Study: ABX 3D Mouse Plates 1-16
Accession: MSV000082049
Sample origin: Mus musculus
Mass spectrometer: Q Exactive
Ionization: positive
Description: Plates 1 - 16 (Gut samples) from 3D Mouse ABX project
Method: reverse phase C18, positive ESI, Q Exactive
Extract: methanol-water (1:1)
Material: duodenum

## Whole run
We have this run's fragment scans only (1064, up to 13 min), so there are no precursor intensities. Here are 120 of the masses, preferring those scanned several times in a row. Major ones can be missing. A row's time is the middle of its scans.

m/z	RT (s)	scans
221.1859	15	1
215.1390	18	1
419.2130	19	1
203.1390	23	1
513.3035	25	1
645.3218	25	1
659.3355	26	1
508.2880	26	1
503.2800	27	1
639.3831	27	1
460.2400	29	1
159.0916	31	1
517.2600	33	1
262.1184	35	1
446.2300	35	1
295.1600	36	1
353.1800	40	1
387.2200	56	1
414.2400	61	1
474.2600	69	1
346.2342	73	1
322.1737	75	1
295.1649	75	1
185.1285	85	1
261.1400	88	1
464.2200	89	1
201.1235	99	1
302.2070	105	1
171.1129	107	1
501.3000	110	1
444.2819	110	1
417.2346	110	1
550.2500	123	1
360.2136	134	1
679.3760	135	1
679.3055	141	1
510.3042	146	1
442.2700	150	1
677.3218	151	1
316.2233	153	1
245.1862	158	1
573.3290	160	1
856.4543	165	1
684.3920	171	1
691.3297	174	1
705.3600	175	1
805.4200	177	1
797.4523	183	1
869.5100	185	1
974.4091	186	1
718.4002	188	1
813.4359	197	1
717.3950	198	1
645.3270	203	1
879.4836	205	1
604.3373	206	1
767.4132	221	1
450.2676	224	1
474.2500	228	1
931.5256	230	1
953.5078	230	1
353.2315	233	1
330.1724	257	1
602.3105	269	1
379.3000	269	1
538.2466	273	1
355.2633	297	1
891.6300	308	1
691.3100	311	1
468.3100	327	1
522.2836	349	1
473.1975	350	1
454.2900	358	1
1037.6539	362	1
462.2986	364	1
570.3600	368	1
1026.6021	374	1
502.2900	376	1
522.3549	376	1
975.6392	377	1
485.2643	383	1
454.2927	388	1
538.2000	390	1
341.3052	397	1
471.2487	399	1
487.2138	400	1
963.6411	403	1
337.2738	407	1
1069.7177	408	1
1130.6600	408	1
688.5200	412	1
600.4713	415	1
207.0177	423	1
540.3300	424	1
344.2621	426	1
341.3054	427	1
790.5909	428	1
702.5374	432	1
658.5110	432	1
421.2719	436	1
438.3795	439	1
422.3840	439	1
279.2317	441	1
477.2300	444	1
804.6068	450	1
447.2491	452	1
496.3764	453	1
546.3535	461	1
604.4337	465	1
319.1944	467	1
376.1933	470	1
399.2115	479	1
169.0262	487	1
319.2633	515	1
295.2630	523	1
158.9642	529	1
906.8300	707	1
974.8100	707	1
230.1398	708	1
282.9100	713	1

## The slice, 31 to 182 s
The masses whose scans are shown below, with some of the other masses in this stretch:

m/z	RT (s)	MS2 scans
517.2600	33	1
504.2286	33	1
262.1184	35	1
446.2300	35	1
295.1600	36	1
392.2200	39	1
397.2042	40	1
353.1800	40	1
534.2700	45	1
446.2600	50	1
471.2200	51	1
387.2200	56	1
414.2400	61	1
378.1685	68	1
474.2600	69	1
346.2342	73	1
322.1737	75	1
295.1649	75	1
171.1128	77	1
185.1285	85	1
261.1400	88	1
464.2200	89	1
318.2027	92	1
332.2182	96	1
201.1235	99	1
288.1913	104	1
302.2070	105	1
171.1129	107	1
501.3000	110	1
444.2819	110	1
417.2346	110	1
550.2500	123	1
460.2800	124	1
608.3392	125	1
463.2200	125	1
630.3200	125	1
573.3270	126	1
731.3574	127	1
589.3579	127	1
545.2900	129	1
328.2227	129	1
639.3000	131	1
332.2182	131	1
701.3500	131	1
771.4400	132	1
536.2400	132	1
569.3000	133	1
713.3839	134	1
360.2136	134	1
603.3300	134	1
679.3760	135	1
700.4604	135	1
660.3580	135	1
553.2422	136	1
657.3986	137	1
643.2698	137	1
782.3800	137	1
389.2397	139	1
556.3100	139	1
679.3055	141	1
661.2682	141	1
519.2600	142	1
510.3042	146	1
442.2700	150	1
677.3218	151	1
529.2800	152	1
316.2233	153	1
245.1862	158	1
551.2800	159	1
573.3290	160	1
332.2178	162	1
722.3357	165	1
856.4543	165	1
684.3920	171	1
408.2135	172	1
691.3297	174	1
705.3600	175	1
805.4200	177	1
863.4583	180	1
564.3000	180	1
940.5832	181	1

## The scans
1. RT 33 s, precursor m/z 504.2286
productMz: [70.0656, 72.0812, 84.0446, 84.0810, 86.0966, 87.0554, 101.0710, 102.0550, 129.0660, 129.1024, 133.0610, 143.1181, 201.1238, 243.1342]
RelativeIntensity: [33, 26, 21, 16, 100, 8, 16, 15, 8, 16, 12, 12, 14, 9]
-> Tentative composition C20H34N5O10+.

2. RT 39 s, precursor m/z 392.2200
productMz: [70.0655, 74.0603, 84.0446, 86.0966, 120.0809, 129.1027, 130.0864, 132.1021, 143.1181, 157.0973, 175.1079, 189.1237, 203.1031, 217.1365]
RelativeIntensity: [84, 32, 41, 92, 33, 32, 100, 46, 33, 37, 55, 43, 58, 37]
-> Low-mass fragments fit 132.1021 C6H14NO2+, 130.0864 C6H12NO2+, 86.0966 C5H12N+, 84.0446 C4H6NO+, 70.0655 C4H8N+. Often a marker: 86.0966 (leucine or isoleucine immonium), 84.0446 (glutamate or glutamine fragment), 70.0655 (proline immonium); isomers are possible.

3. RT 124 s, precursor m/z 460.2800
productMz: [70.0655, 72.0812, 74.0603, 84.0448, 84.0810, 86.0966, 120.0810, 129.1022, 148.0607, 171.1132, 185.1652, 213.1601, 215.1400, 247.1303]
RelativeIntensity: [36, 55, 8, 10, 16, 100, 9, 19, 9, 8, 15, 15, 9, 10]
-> Tentative composition C21H44NNaO6P+. This spectrum alone may not be enough to confirm it.

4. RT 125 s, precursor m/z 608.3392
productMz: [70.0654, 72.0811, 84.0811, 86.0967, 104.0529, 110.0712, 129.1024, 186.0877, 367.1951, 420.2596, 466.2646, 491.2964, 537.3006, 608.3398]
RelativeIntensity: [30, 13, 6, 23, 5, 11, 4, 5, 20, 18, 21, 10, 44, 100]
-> Tentative composition C26H47N7NaO8+.

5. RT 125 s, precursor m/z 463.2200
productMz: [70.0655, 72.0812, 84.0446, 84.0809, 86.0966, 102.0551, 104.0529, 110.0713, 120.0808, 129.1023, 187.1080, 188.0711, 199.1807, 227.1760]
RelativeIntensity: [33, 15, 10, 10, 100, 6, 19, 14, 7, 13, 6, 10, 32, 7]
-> Tentative composition C22H31N4O7+. Another ion of the same compound would help confirm this.

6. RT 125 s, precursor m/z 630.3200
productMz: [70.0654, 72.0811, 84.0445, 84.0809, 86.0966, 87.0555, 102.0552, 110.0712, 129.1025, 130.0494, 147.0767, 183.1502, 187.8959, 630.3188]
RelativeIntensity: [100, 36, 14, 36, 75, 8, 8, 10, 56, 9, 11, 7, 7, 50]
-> Low-mass fragments fit 86.0966 C5H12N+, 84.0809 C5H10N+, 84.0445 C4H6NO+, 72.0811 C4H10N+, 70.0654 C4H8N+. Often a marker: 86.0966 (leucine or isoleucine immonium), 84.0809 (lysine or pipecolate immonium), 70.0654 (proline immonium); isomers are possible. Ranked ion formulas (unconfirmed): C24H48N5O14+, score 0.25.

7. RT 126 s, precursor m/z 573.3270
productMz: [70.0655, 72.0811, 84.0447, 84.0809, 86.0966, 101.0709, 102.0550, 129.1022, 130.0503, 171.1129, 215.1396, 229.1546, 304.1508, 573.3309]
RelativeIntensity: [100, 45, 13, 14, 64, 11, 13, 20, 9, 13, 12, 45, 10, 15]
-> Low-mass fragments fit 102.0550 C4H8NO2+, 86.0966 C5H12N+, 84.0809 C5H10N+, 72.0811 C4H10N+, 70.0655 C4H8N+. Often a marker: 86.0966 (leucine or isoleucine immonium), 70.0655 (proline immonium); isomers are possible.

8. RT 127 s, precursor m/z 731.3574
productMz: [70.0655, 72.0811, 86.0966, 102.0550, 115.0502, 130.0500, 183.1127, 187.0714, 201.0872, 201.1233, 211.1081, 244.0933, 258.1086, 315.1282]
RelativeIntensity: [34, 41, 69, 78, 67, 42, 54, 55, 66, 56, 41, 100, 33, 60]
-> Assigned ions: 115.0502 C4H7N2O2+, 102.0550 C4H8NO2+, 86.0966 C5H12N+. Ion C30H51N8O13+, likely [M+H]+ of C30H50N8O13; structure open. Likely class: Polypeptides.

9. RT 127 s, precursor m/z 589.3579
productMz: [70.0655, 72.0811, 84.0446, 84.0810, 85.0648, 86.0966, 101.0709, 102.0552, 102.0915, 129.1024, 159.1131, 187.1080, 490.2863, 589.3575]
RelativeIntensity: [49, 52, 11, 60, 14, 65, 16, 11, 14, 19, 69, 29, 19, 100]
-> Low-mass fragments fit 159.1131 C7H15N2O2+, 86.0966 C5H12N+, 84.0810 C5H10N+, 72.0811 C4H10N+, 70.0655 C4H8N+. Often a marker: 86.0966 (leucine or isoleucine immonium), 84.0810 (lysine or pipecolate immonium), 70.0655 (proline immonium); isomers are possible.

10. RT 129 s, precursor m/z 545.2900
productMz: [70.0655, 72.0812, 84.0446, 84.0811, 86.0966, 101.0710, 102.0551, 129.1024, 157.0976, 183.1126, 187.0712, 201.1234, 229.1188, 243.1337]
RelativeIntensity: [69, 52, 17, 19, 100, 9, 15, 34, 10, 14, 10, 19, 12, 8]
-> Tentative composition C23H41N6O9+. A better scan would help confirm this.

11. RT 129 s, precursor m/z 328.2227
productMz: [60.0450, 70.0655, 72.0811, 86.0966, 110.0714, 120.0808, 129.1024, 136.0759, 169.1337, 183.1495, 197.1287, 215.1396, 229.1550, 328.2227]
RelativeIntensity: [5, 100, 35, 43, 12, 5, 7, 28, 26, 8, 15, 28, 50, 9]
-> Ion C16H30N3O4+, likely [M+H]+ of C16H29N3O4; structure open.
Ranked candidates for C16H29N3O4 [M+H]+: Diprotin B, CC(C)CC(NC(=O)C1CCCN1C(=O)C(N)C(C)C)C(=O)O (0.18) | CCC(C)C(NC(=O)C1CCCN1C(=O)C(N)C(C)C)C(=O)O (0.13) | not listed (0.69)

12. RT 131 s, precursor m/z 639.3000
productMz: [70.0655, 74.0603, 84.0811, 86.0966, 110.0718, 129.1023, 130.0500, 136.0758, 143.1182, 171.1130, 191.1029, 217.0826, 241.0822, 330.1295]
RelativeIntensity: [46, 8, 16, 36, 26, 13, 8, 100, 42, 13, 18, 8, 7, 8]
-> Tentative composition C28H43N6O11+.

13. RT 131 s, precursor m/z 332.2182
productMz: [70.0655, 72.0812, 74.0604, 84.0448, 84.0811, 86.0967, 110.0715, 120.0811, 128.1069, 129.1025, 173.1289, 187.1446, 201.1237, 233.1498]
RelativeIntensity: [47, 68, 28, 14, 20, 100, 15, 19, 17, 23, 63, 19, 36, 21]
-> Fragment formulas: 201.1237 C9H17N2O3+, 173.1289 C8H17N2O2+, 86.0967 C5H12N+, 74.0604 C3H8NO+, 72.0812 C4H10N+, 70.0655 C4H8N+. Ion C15H30N3O5+, likely [M+H]+ of C15H29N3O5; structure open.
Ranked candidates for C15H29N3O5 [M+H]+: Thr-Val-Leu, CC(C)CC(NC(=O)C(NC(=O)C(N)C(C)O)C(C)C)C(=O)O (0.20) | Thr-Val-Ile, CCC(C)C(NC(=O)C(NC(=O)C(N)C(C)O)C(C)C)C(=O)O (0.14) | not listed (0.66)

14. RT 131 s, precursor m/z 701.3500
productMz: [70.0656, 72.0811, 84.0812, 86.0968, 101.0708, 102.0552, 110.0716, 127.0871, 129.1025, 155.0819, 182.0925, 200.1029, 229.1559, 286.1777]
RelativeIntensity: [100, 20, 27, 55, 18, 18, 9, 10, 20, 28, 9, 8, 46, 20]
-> Tentative composition C29H49N8O12+. Another ion of the same compound would help confirm this.

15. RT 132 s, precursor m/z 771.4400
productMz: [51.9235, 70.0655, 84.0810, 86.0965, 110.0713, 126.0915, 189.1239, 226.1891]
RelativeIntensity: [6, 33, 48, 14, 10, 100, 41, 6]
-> Low-mass fragments fit 126.0915 C7H12NO+, 110.0713 C5H8N3+, 86.0965 C5H12N+, 84.0810 C5H10N+, 70.0655 C4H8N+. Often a marker: 84.0810 (lysine or pipecolate immonium), 70.0655 (proline immonium); isomers are possible.

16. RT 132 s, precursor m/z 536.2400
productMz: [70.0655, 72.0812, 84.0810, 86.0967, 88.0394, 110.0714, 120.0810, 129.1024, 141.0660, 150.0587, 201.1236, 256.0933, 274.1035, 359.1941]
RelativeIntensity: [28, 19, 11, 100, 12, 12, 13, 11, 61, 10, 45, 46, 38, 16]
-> Ion C21H38N5O9S+, likely [M+H]+ of C21H37N5O9S; structure open.
Ranked candidates for C21H37N5O9S [M+H]+: CCC(C)C(NC(=O)C(CC(=O)O)NC(=O)C(NC(=O)CN)C(C)O)C(=O)NC(CCSC)C(=O)O (in silico) (0.16) | not listed (0.84)

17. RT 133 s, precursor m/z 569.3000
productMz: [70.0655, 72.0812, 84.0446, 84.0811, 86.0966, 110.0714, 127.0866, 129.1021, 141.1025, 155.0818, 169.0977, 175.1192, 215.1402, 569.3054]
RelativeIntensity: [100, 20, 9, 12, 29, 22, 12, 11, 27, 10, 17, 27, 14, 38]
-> Low-mass fragments fit 141.1025 C7H13N2O+, 110.0714 C5H8N3+, 86.0966 C5H12N+, 72.0812 C4H10N+, 70.0655 C4H8N+. Often a marker: 110.0714 (histidine immonium), 86.0966 (leucine or isoleucine immonium), 70.0655 (proline immonium); isomers are possible.

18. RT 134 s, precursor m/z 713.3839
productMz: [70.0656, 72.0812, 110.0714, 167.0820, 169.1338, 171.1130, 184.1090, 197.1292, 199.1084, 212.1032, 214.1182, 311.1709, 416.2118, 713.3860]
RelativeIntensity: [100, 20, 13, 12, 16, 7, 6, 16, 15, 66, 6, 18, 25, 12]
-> Tentative composition C31H53N8O11+.

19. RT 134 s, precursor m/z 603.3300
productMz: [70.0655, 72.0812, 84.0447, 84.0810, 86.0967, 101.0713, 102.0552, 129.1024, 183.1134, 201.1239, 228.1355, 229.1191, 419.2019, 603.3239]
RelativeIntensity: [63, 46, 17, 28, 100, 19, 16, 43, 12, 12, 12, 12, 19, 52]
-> Low-mass fragments fit 101.0713 C4H9N2O+, 86.0967 C5H12N+, 84.0810 C5H10N+, 72.0812 C4H10N+, 70.0655 C4H8N+. Often a marker: 86.0967 (leucine or isoleucine immonium), 84.0810 (lysine or pipecolate immonium), 70.0655 (proline immonium); isomers are possible.

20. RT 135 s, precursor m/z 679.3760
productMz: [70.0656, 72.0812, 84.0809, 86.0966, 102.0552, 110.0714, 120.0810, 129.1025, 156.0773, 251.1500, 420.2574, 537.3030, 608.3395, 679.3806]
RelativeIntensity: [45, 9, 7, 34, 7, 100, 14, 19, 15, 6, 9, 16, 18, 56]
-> Low-mass fragments fit 120.0810 C8H10N+, 110.0714 C5H8N3+, 86.0966 C5H12N+, 72.0812 C4H10N+, 70.0656 C4H8N+. Often a marker: 110.0714 (histidine immonium), 86.0966 (leucine or isoleucine immonium), 70.0656 (proline immonium); isomers are possible.

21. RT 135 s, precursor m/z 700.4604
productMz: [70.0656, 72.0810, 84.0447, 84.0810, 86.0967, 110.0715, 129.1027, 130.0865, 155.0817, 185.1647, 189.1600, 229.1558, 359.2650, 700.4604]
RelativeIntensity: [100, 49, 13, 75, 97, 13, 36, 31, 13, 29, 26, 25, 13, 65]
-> Low-mass fragments fit 130.0865 C6H12NO2+, 86.0967 C5H12N+, 84.0810 C5H10N+, 72.0810 C4H10N+, 70.0656 C4H8N+. Often a marker: 86.0967 (leucine or isoleucine immonium), 84.0810 (lysine or pipecolate immonium), 70.0656 (proline immonium); isomers are possible.

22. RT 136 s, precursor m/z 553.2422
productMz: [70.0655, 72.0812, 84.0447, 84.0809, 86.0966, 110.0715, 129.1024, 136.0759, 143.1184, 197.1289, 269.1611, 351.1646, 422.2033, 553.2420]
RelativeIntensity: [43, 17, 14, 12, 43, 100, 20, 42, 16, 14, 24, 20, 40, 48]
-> Ion C24H37N6O7S+, likely [M+H]+ of C24H36N6O7S; structure open. A better scan would help confirm this.
Ranked candidates for C24H36N6O7S [M+H]+: CSCCC(NC(=O)C(CCC(N)=O)NC(=O)C(CCC(N)=O)NC(=O)C(N)Cc1ccccc1)C(=O)O (in silico) (0.15) | not listed (0.85)

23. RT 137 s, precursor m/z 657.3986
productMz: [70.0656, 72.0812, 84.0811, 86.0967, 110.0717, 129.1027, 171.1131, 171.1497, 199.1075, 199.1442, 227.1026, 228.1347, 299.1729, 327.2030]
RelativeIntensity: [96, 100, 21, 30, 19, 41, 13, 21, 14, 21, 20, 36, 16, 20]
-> Low-mass fragments fit 171.1497 C9H19N2O+, 86.0967 C5H12N+, 84.0811 C5H10N+, 72.0812 C4H10N+, 70.0656 C4H8N+. Often a marker: 86.0967 (leucine or isoleucine immonium), 84.0811 (lysine or pipecolate immonium), 70.0656 (proline immonium); isomers are possible.

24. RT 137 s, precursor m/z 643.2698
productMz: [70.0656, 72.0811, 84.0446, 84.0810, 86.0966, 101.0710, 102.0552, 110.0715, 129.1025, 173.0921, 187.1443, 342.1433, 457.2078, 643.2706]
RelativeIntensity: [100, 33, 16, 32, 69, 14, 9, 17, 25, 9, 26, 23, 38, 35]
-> Ion C28H40N6NaO10+, likely [M+Na]+ of C28H40N6O10; structure open. Another ion of the same compound would help confirm this.

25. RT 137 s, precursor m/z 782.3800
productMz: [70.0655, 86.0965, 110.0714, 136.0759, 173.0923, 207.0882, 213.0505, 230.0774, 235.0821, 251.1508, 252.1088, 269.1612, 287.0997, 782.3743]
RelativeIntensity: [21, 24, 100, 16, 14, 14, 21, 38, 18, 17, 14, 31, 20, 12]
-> Assigned ions: 269.1612 C12H21N4O3+, 230.0774 C8H12N3O5+, 110.0714 C5H8N3+, 86.0965 C5H12N+. Ion C32H52N11O12+, likely [M+H]+ of C32H51N11O12; structure open.

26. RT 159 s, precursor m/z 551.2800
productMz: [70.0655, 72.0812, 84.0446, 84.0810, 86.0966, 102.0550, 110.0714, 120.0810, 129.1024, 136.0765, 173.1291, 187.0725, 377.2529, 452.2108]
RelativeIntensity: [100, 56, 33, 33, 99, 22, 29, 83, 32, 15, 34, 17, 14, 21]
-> Low-mass fragments fit 120.0810 C8H10N+, 86.0966 C5H12N+, 84.0446 C4H6NO+, 72.0812 C4H10N+, 70.0655 C4H8N+. Often a marker: 120.0810 (phenylalanine immonium), 86.0966 (leucine or isoleucine immonium), 84.0446 (glutamate or glutamine fragment); isomers are possible.

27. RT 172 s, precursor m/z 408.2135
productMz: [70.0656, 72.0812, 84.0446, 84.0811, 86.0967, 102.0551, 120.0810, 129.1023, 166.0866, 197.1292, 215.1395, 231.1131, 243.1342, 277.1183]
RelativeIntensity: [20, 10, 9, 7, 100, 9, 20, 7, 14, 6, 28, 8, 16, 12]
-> [M+H]+ of C20H29N3O6; a weak lead is Ile-Glu-Phe, CCC(C)C(N)C(=O)NC(CCC(=O)O)C(=O)NC(Cc1ccccc1)C(=O)O or something close to it.
Ranked candidates for C20H29N3O6 [M+H]+: Ile-Glu-Phe, CCC(C)C(N)C(=O)NC(CCC(=O)O)C(=O)NC(Cc1ccccc1)C(=O)O (0.34) | Leu-Glu-Phe, CC(C)CC(N)C(=O)NC(CCC(=O)O)C(=O)NC(Cc1ccccc1)C(=O)O (0.09) | Glu-Ile-Phe, CCC(C)C(NC(=O)C(N)CCC(=O)O)C(=O)NC(Cc1ccccc1)C(=O)O (0.04) | not listed (0.53)

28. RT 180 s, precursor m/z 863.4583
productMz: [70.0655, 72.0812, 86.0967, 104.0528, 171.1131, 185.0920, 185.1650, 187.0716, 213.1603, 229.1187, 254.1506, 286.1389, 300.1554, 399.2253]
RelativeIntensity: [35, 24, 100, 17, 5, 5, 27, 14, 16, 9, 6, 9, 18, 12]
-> Low-mass fragments fit 171.1131 C8H15N2O2+, 86.0967 C5H12N+, 72.0812 C4H10N+, 70.0655 C4H8N+. Often a marker: 86.0967 (leucine or isoleucine immonium), 70.0655 (proline immonium); isomers are possible.

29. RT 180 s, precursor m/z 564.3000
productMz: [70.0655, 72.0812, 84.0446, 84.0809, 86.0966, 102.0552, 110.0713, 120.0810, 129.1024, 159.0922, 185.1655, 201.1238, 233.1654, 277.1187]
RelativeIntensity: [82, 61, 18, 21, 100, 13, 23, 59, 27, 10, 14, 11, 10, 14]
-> Tentative composition C25H43N5NaO8+. Another ion of the same compound would help confirm this.

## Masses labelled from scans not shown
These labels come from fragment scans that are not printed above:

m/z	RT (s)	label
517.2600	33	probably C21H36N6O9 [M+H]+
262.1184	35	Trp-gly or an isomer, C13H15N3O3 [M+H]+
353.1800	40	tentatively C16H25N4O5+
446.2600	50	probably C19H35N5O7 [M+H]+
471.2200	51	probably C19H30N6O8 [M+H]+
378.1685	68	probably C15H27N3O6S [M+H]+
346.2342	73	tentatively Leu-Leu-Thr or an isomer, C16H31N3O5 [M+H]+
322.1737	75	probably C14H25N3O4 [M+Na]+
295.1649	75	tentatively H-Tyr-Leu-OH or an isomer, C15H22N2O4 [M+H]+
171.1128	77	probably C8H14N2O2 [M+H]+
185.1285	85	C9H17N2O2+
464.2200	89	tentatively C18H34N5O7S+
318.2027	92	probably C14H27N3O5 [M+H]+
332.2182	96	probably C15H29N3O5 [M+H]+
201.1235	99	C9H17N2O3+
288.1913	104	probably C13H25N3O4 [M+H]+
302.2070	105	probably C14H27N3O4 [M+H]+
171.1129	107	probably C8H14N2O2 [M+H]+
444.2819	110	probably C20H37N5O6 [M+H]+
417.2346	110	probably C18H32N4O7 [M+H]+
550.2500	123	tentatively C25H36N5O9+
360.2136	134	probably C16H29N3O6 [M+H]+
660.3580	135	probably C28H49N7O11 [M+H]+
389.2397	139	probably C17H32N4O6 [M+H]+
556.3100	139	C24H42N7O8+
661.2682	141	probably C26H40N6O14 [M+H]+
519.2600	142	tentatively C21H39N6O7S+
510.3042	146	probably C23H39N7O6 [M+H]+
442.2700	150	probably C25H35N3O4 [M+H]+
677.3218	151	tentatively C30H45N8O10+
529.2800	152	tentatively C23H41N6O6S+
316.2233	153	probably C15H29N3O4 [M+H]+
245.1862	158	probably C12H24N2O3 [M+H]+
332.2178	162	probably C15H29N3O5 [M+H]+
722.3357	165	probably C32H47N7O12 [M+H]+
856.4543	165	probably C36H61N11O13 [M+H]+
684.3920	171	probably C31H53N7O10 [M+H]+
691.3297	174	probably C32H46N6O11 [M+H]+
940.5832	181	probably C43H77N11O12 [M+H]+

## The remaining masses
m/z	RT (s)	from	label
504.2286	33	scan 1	tentatively C20H34N5O10+
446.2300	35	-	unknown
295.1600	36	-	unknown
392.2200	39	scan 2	unknown
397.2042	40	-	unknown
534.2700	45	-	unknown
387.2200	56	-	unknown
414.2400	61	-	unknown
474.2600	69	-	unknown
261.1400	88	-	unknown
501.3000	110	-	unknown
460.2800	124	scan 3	tentatively C21H44NNaO6P+
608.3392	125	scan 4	tentatively C26H47N7NaO8+
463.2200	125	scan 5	tentatively C22H31N4O7+
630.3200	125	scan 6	unknown
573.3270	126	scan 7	unknown
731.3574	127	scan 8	probably C30H50N8O13 [M+H]+
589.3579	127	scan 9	unknown
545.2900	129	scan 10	tentatively C23H41N6O9+
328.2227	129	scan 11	probably C16H29N3O4 [M+H]+
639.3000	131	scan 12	tentatively C28H43N6O11+
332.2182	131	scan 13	probably C15H29N3O5 [M+H]+
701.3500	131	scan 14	tentatively C29H49N8O12+
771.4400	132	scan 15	unknown
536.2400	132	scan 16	probably C21H37N5O9S [M+H]+
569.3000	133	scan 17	unknown
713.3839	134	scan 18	tentatively C31H53N8O11+
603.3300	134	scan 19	unknown
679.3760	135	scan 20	unknown
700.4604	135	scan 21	unknown
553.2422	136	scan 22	probably C24H36N6O7S [M+H]+
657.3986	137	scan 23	unknown
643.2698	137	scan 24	probably C28H40N6O10 [M+Na]+
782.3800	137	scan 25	probably C32H51N11O12 [M+H]+
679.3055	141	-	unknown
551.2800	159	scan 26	unknown
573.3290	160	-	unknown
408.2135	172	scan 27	tentatively Ile-Glu-Phe or an isomer, C20H29N3O6 [M+H]+
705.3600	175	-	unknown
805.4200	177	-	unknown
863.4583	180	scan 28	unknown
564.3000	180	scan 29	tentatively C25H43N5NaO8+